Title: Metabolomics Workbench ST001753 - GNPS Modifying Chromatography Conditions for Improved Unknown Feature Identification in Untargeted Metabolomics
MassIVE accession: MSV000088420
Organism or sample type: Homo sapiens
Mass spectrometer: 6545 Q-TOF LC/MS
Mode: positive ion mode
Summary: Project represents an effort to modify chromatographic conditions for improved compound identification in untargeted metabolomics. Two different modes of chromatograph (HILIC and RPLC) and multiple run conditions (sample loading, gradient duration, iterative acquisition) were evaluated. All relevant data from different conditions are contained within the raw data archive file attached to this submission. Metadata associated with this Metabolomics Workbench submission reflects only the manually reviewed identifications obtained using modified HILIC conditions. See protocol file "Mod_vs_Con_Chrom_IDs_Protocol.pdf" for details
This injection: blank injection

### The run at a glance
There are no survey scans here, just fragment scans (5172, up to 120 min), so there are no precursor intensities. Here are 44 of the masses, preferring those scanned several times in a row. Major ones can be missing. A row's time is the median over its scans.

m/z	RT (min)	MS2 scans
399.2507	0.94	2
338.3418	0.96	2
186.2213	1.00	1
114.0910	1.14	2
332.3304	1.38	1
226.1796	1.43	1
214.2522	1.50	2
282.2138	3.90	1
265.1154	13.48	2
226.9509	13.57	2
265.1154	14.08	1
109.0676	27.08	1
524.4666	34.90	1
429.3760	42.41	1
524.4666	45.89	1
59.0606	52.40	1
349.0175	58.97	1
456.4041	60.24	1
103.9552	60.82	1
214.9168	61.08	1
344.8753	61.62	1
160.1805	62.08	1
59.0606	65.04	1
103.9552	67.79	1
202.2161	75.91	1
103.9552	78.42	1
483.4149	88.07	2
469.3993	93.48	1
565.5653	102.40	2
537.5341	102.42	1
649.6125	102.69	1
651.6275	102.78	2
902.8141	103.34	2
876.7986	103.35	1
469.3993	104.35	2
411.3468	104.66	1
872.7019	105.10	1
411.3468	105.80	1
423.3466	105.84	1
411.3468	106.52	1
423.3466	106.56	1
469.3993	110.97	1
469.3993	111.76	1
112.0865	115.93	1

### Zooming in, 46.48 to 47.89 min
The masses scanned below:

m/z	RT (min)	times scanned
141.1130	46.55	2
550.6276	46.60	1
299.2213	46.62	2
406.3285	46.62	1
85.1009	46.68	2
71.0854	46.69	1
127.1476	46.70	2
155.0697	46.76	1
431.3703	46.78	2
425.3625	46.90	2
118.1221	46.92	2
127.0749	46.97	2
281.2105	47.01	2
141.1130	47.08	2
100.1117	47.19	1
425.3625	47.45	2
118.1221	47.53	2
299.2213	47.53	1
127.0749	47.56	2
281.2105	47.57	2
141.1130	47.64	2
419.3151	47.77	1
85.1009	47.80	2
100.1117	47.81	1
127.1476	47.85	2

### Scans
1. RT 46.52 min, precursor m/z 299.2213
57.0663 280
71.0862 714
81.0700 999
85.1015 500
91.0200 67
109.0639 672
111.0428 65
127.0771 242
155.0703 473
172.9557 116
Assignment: C17H31O4+; most likely C17H30O4 as [M+H]+. No structure assigned.
Peak assignments:
71.0862 C5H11+
81.0700 C6H9+
85.1015 C6H13+
109.0639 C7H9O+
155.0703 C8H11O3+
Ranked candidates for C17H30O4 [M+H]+:
2-(7-methyloctoxycarbonyl)cyclohexane-1-carboxylic acid, CC(C)CCCCCCOC(=O)C1CCCCC1C(=O)O (in silico) (0.07)
Mono-isononyl-cyclohexane-1,2-dicarboxylate, CCCCC(C)CCCOC(=O)C1CCCCC1C(=O)O (0.05)
not listed (0.88)

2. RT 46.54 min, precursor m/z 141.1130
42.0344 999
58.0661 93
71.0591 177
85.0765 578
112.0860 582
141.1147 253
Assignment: [M+H]+, C6H12N4, C1N2CN3CN1CN(C2)C3, Methenamine [level 2] Stereochemistry is not determined.
Peak assignments:
42.0344 C2H4N+
58.0661 C3H8N+
85.0765 C4H9N2+
112.0860 C5H10N3+
141.1147 C6H13N4+ precursor

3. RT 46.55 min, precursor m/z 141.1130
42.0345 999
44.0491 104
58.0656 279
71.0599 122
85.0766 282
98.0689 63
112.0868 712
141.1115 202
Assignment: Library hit: Methenamine; C6H12N4; [M+H]+; C1N2CN3CN1CN(C2)C3.
Peak assignments:
42.0345 C2H4N+
44.0491 C2H6N+
58.0656 C3H8N+
71.0599 C3H7N2+
85.0766 C4H9N2+
112.0868 C5H10N3+

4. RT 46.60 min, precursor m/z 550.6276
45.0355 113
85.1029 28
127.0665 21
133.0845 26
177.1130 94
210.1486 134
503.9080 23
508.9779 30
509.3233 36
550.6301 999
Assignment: Tentative composition C38H80N+.

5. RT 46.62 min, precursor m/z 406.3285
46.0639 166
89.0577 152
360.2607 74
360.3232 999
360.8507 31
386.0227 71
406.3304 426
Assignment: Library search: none. Tentative formulas, best first: C20H44N3O5+ 0.12. Neutral losses: CH2O2 to 360.3232.

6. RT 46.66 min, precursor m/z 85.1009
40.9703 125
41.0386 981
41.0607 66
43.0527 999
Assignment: The ion is C6H13+. This scan alone may not settle the call.

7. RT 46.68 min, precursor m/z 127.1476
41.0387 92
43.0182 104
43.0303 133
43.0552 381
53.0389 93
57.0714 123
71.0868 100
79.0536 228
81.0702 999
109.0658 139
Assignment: The ion is C9H19+. Much of the strong signal is not assigned to this ion.

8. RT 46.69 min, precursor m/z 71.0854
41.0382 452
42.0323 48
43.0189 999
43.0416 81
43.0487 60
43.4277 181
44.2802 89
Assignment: The ion is C5H11+. Much of the strong signal is not assigned to this ion.

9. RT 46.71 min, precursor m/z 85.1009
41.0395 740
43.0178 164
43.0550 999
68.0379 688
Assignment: The ion is C6H13+.
Peak assignments:
41.0395 C3H5+
43.0550 C3H7+

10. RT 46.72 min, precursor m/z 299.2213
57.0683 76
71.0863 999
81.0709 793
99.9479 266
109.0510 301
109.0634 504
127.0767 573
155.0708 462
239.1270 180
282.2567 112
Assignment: Tentative composition C17H31O4+. This spectrum alone may not be enough to confirm it.
Peak assignments:
71.0863 C5H11+
81.0709 C6H9+
155.0708 C8H11O3+

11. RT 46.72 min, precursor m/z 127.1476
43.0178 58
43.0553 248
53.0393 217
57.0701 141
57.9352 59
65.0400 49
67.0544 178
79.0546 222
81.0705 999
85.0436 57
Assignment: The ion is C9H19+. Much of the strong signal is not assigned to this ion.

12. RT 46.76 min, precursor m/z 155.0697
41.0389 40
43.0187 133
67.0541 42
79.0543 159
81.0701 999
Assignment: The ion is C8H11O3+.
Peak assignments:
43.0187 C2H3O+
67.0541 C5H7+
79.0543 C6H7+
81.0701 C6H9+

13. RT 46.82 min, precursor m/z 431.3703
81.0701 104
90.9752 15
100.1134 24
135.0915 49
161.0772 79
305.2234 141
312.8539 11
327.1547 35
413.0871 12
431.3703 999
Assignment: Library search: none. No formula scored well. By mass alone: 135.0915 C8H11N2+, 81.0701 C6H9+.

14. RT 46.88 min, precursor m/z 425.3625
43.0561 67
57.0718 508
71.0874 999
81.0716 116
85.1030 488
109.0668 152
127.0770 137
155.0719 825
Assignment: Tentative composition C26H49O4+. This spectrum alone may not be enough to confirm it. Much of the strong signal is not assigned to this ion.

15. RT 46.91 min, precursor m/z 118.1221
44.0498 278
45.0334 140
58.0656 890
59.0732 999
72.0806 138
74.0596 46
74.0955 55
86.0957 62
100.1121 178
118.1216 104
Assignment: Likely N,N-Diethylethanolamine, CCN(CC)CCO (C6H15NO, [M+H]+).
Peak assignments:
44.0498 C2H6N+
45.0334 C2H5O+
58.0656 C3H8N+
72.0806 C4H10N+
74.0596 C3H8NO+
74.0955 C4H12N+
86.0957 C5H12N+
100.1121 C6H14N+
118.1216 C6H16NO+ precursor
Ranked candidates for C6H15NO [M+H]+:
N,N-Diethylethanolamine, CCN(CC)CCO (0.80)
not listed (0.20)

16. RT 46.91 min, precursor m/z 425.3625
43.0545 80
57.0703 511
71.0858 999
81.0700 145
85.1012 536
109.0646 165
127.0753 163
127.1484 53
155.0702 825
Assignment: Putatively DINCH (C26H48O4, [M+H]+): C(CCCC(C)C)CCOC(=O)C1CCCCC1C(=O)OCCCCCCC(C)C Stereochemistry is not determined.
Peak assignments:
57.0703 C4H9+ from *CC(C)C
71.0858 C5H11+ from *CCC(C)C
81.0700 C6H9+
85.1012 C6H13+ from *CCCC(C)C
109.0646 C7H9O+
127.0753 C7H11O2+
127.1484 C9H19+ from *CCCCCCC(C)C
155.0702 C8H11O3+

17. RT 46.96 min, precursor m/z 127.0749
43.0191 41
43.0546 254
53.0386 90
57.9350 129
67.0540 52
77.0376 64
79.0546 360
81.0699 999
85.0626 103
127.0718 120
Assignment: C7H11O2+; most likely C7H10O2 as [M+H]+. No structure assigned.
Peak assignments:
43.0546 C3H7+
53.0386 C4H5+
67.0540 C5H7+
77.0376 C6H5+
79.0546 C6H7+
81.0699 C6H9+

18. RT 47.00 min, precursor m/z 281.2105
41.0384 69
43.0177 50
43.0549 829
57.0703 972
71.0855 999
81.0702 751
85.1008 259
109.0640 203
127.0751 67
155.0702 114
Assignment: The ion is C17H29O3+.
Peak assignments:
41.0384 C3H5+
43.0177 C2H3O+
43.0549 C3H7+
57.0703 C4H9+
71.0855 C5H11+
81.0702 C6H9+
85.1008 C6H13+
109.0640 C7H9O+
127.0751 C7H11O2+
155.0702 C8H11O3+

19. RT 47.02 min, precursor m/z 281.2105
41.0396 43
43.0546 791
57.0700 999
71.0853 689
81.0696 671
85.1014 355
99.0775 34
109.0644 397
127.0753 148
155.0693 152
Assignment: The ion is C17H29O3+.
Peak assignments:
41.0396 C3H5+
43.0546 C3H7+
57.0700 C4H9+
71.0853 C5H11+
81.0696 C6H9+
85.1014 C6H13+
109.0644 C7H9O+
127.0753 C7H11O2+
155.0693 C8H11O3+

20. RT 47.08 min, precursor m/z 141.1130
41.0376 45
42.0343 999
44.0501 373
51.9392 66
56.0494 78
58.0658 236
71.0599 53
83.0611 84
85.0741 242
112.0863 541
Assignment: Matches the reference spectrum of Methenamine. Formula C6H12N4, ion [M+H]+, structure C1N2CN3CN1CN(C2)C3.
Peak assignments:
42.0343 C2H4N+
44.0501 C2H6N+
58.0658 C3H8N+
71.0599 C3H7N2+
83.0611 C4H7N2+
112.0863 C5H10N3+

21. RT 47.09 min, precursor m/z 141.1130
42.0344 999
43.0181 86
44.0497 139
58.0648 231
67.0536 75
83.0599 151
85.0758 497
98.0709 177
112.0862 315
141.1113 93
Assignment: Level 2: Methenamine | C6H12N4 | [M+H]+ | C1N2CN3CN(C2)CN1C3.
Peak assignments:
42.0344 C2H4N+
44.0497 C2H6N+
58.0648 C3H8N+
83.0599 C4H7N2+
85.0758 C4H9N2+
98.0709 C4H8N3+
112.0862 C5H10N3+

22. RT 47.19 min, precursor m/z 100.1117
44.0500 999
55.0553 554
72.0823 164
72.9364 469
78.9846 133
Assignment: C6H14N+; most likely C6H13N as [M+H]+. No structure assigned.
Peak assignments:
44.0500 C2H6N+
55.0553 C4H7+
Ranked candidates for C6H13N [M+H]+:
Hexamethyleneimine, C1CCCNCC1 (0.11)
not listed (0.89)

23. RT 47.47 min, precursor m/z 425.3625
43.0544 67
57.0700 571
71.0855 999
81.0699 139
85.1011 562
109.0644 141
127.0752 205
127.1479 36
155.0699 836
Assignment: Neutral formula C26H48O4 ([M+H]+); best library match DINCH, SMILES CC(C)CCCCCCOC(=O)C1CCCCC1C(=O)OCCCCCCC(C)C.
Peak assignments:
57.0700 C4H9+ from *CC(C)C
71.0855 C5H11+ from *CCC(C)C
81.0699 C6H9+
85.1011 C6H13+ from *CCCC(C)C
109.0644 C7H9O+
127.0752 C7H11O2+
127.1479 C9H19+ from *CCCCCCC(C)C
155.0699 C8H11O3+

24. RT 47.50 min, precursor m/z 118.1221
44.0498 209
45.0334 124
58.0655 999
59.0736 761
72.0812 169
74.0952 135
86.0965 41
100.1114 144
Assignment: Likely N,N-Diethylethanolamine, CCN(CC)CCO (C6H15NO, [M+H]+).
Peak assignments:
44.0498 C2H6N+
45.0334 C2H5O+
58.0655 C3H8N+
72.0812 C4H10N+
86.0965 C5H12N+
100.1114 C6H14N+
Ranked candidates for C6H15NO [M+H]+:
N,N-Diethylethanolamine, CCN(CC)CCO (0.80)
not listed (0.20)

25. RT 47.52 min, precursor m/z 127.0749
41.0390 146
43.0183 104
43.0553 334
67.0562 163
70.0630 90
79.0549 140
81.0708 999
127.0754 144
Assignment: The ion is C7H11O2+.
Peak assignments:
41.0390 C3H5+
43.0183 C2H3O+
43.0553 C3H7+
79.0549 C6H7+
81.0708 C6H9+
127.0754 C7H11O2+ precursor

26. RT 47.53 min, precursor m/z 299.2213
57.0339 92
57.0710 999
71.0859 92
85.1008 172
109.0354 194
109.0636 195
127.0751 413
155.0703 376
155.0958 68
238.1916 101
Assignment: C17H31O4+; most likely C17H30O4 as [M+H]+. No structure assigned.
Peak assignments:
57.0339 C3H5O+
57.0710 C4H9+
71.0859 C5H11+
85.1008 C6H13+
127.0751 C7H11O2+
155.0703 C8H11O3+
Ranked candidates for C17H30O4 [M+H]+:
2-(7-methyloctoxycarbonyl)cyclohexane-1-carboxylic acid, CC(C)CCCCCCOC(=O)C1CCCCC1C(=O)O (in silico) (0.07)
Mono-isononyl-cyclohexane-1,2-dicarboxylate, CCCCC(C)CCCOC(=O)C1CCCCC1C(=O)O (0.05)
not listed (0.88)

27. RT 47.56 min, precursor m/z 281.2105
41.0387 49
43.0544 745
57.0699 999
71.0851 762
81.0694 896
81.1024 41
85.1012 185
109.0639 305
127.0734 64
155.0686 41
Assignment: The ion is C17H29O3+.
Peak assignments:
41.0387 C3H5+
43.0544 C3H7+
57.0699 C4H9+
71.0851 C5H11+
81.0694 C6H9+
85.1012 C6H13+
109.0639 C7H9O+

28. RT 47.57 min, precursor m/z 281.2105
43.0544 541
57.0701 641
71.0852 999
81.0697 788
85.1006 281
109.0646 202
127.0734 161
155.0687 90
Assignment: The ion is C17H29O3+.
Peak assignments:
43.0544 C3H7+
57.0701 C4H9+
71.0852 C5H11+
81.0697 C6H9+
85.1006 C6H13+
109.0646 C7H9O+

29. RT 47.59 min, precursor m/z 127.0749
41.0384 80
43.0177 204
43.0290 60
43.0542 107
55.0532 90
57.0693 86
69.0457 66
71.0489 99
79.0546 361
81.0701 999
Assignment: The ion is C7H11O2+.
Peak assignments:
41.0384 C3H5+
43.0177 C2H3O+
43.0542 C3H7+
55.0532 C4H7+
57.0693 C4H9+
71.0489 C4H7O+
79.0546 C6H7+
81.0701 C6H9+

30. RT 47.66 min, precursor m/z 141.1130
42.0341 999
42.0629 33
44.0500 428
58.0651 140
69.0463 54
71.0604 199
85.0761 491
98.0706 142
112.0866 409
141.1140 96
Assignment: [M+H]+ of Methenamine (C6H12N4); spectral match. C1N2CN3CN1CN(C2)C3.
Peak assignments:
42.0341 C2H4N+
44.0500 C2H6N+
58.0651 C3H8N+
71.0604 C3H7N2+
85.0761 C4H9N2+
98.0706 C4H8N3+
112.0866 C5H10N3+
141.1140 C6H13N4+ precursor

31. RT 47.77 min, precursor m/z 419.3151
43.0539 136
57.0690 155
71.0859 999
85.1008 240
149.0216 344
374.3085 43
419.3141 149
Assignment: [M+H]+, C26H42O4, CC(CCOC(=O)c1ccccc1C(=O)OCCC(C)CC(C)(C)C)CC(C)(C)C, Bis(3,5,5-trimethylhexyl) phthalate [level 2] A positional isomer or stereoisomer could give the same spectrum.
Peak assignments:
43.0539 C3H7+
57.0690 C4H9+
71.0859 C5H11+
85.1008 C6H13+
419.3141 C26H43O4+ precursor

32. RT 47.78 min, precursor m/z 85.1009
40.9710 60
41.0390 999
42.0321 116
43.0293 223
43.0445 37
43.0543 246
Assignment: The ion is C6H13+.
Peak assignments:
41.0390 C3H5+
43.0543 C3H7+
Ranked candidates for C6H12 [M+H]+:
4-Methyl-1-pentene, C=CCC(C)C (0.15)
not listed (0.85)

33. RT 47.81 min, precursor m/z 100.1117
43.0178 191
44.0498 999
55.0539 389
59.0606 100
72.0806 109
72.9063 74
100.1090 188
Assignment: C6H14N+; most likely C6H13N as [M+H]+. No structure assigned.
Peak assignments:
44.0498 C2H6N+
55.0539 C4H7+
72.0806 C4H10N+
Ranked candidates for C6H13N [M+H]+:
CC1CCCCN1 (0.06)
Hexamethyleneimine, C1CCCNCC1 (0.04)
4-Methylpiperidine, CC1CCNCC1 (0.03)
not listed (0.87)

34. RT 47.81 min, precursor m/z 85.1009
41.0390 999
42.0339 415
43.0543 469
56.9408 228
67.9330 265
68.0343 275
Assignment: The ion is C6H13+.
Peak assignments:
41.0390 C3H5+
43.0543 C3H7+

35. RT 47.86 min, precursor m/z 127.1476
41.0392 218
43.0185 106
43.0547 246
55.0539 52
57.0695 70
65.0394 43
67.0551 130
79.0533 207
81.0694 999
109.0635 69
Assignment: The ion is C9H19+. Much of the strong signal is not assigned to this ion.

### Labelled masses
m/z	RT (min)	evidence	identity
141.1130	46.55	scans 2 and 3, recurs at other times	putatively Methenamine, C6H12N4 [M+H]+, usually a lab contaminant (perhaps background, or a peak's tail)
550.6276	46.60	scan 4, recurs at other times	tentatively C38H80N+ (perhaps background, or a peak's tail)
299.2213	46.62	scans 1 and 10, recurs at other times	probably C17H30O4 [M+H]+ (perhaps background, or a peak's tail)
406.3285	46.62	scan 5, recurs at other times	unknown (perhaps background, or a peak's tail)
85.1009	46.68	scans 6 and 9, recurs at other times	probably C6H13+ (perhaps background, or a peak's tail)
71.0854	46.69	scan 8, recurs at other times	probably C5H11+ (the spectrum may be mixed) (perhaps background, or a peak's tail)
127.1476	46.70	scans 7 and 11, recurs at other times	probably C9H19+ (the spectrum may be mixed) (perhaps background, or a peak's tail)
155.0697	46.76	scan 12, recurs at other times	C8H11O3+ (perhaps background, or a peak's tail)
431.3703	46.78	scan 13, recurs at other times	unknown (perhaps background, or a peak's tail)
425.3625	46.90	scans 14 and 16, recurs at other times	putatively DINCH, C26H48O4 [M+H]+, usually a lab contaminant (perhaps background, or a peak's tail)
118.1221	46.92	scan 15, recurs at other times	likely N,N-Diethylethanolamine, C6H15NO [M+H]+, usually a lab contaminant (perhaps background, or a peak's tail)
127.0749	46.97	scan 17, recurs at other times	probably C7H10O2 [M+H]+ (perhaps background, or a peak's tail)
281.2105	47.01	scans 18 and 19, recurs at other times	C17H29O3+ (perhaps background, or a peak's tail)
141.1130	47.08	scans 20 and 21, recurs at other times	putatively Methenamine, C6H12N4 [M+H]+, usually a lab contaminant (perhaps background, or a peak's tail)
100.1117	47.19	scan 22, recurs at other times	probably C6H13N [M+H]+ (perhaps background, or a peak's tail)
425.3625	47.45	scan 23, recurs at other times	putatively DINCH, C26H48O4 [M+H]+, usually a lab contaminant (perhaps background, or a peak's tail)
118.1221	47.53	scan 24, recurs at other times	likely N,N-Diethylethanolamine, C6H15NO [M+H]+, usually a lab contaminant (perhaps background, or a peak's tail)
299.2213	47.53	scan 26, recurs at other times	probably C17H30O4 [M+H]+ (perhaps background, or a peak's tail)
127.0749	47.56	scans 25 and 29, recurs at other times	C7H11O2+ (perhaps background, or a peak's tail)
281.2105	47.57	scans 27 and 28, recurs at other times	C17H29O3+ (perhaps background, or a peak's tail)
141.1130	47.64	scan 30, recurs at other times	putatively Methenamine, C6H12N4 [M+H]+, usually a lab contaminant (perhaps background, or a peak's tail)
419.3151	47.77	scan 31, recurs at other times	putatively Bis(3,5,5-trimethylhexyl) phthalate or an isomer, C26H42O4 [M+H]+, usually a lab contaminant (perhaps background, or a peak's tail)
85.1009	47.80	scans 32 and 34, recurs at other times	C6H13+ (perhaps background, or a peak's tail)
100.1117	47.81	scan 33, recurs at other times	probably C6H13N [M+H]+ (perhaps background, or a peak's tail)
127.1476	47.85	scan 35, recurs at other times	probably C9H19+ (the spectrum may be mixed) (perhaps background, or a peak's tail)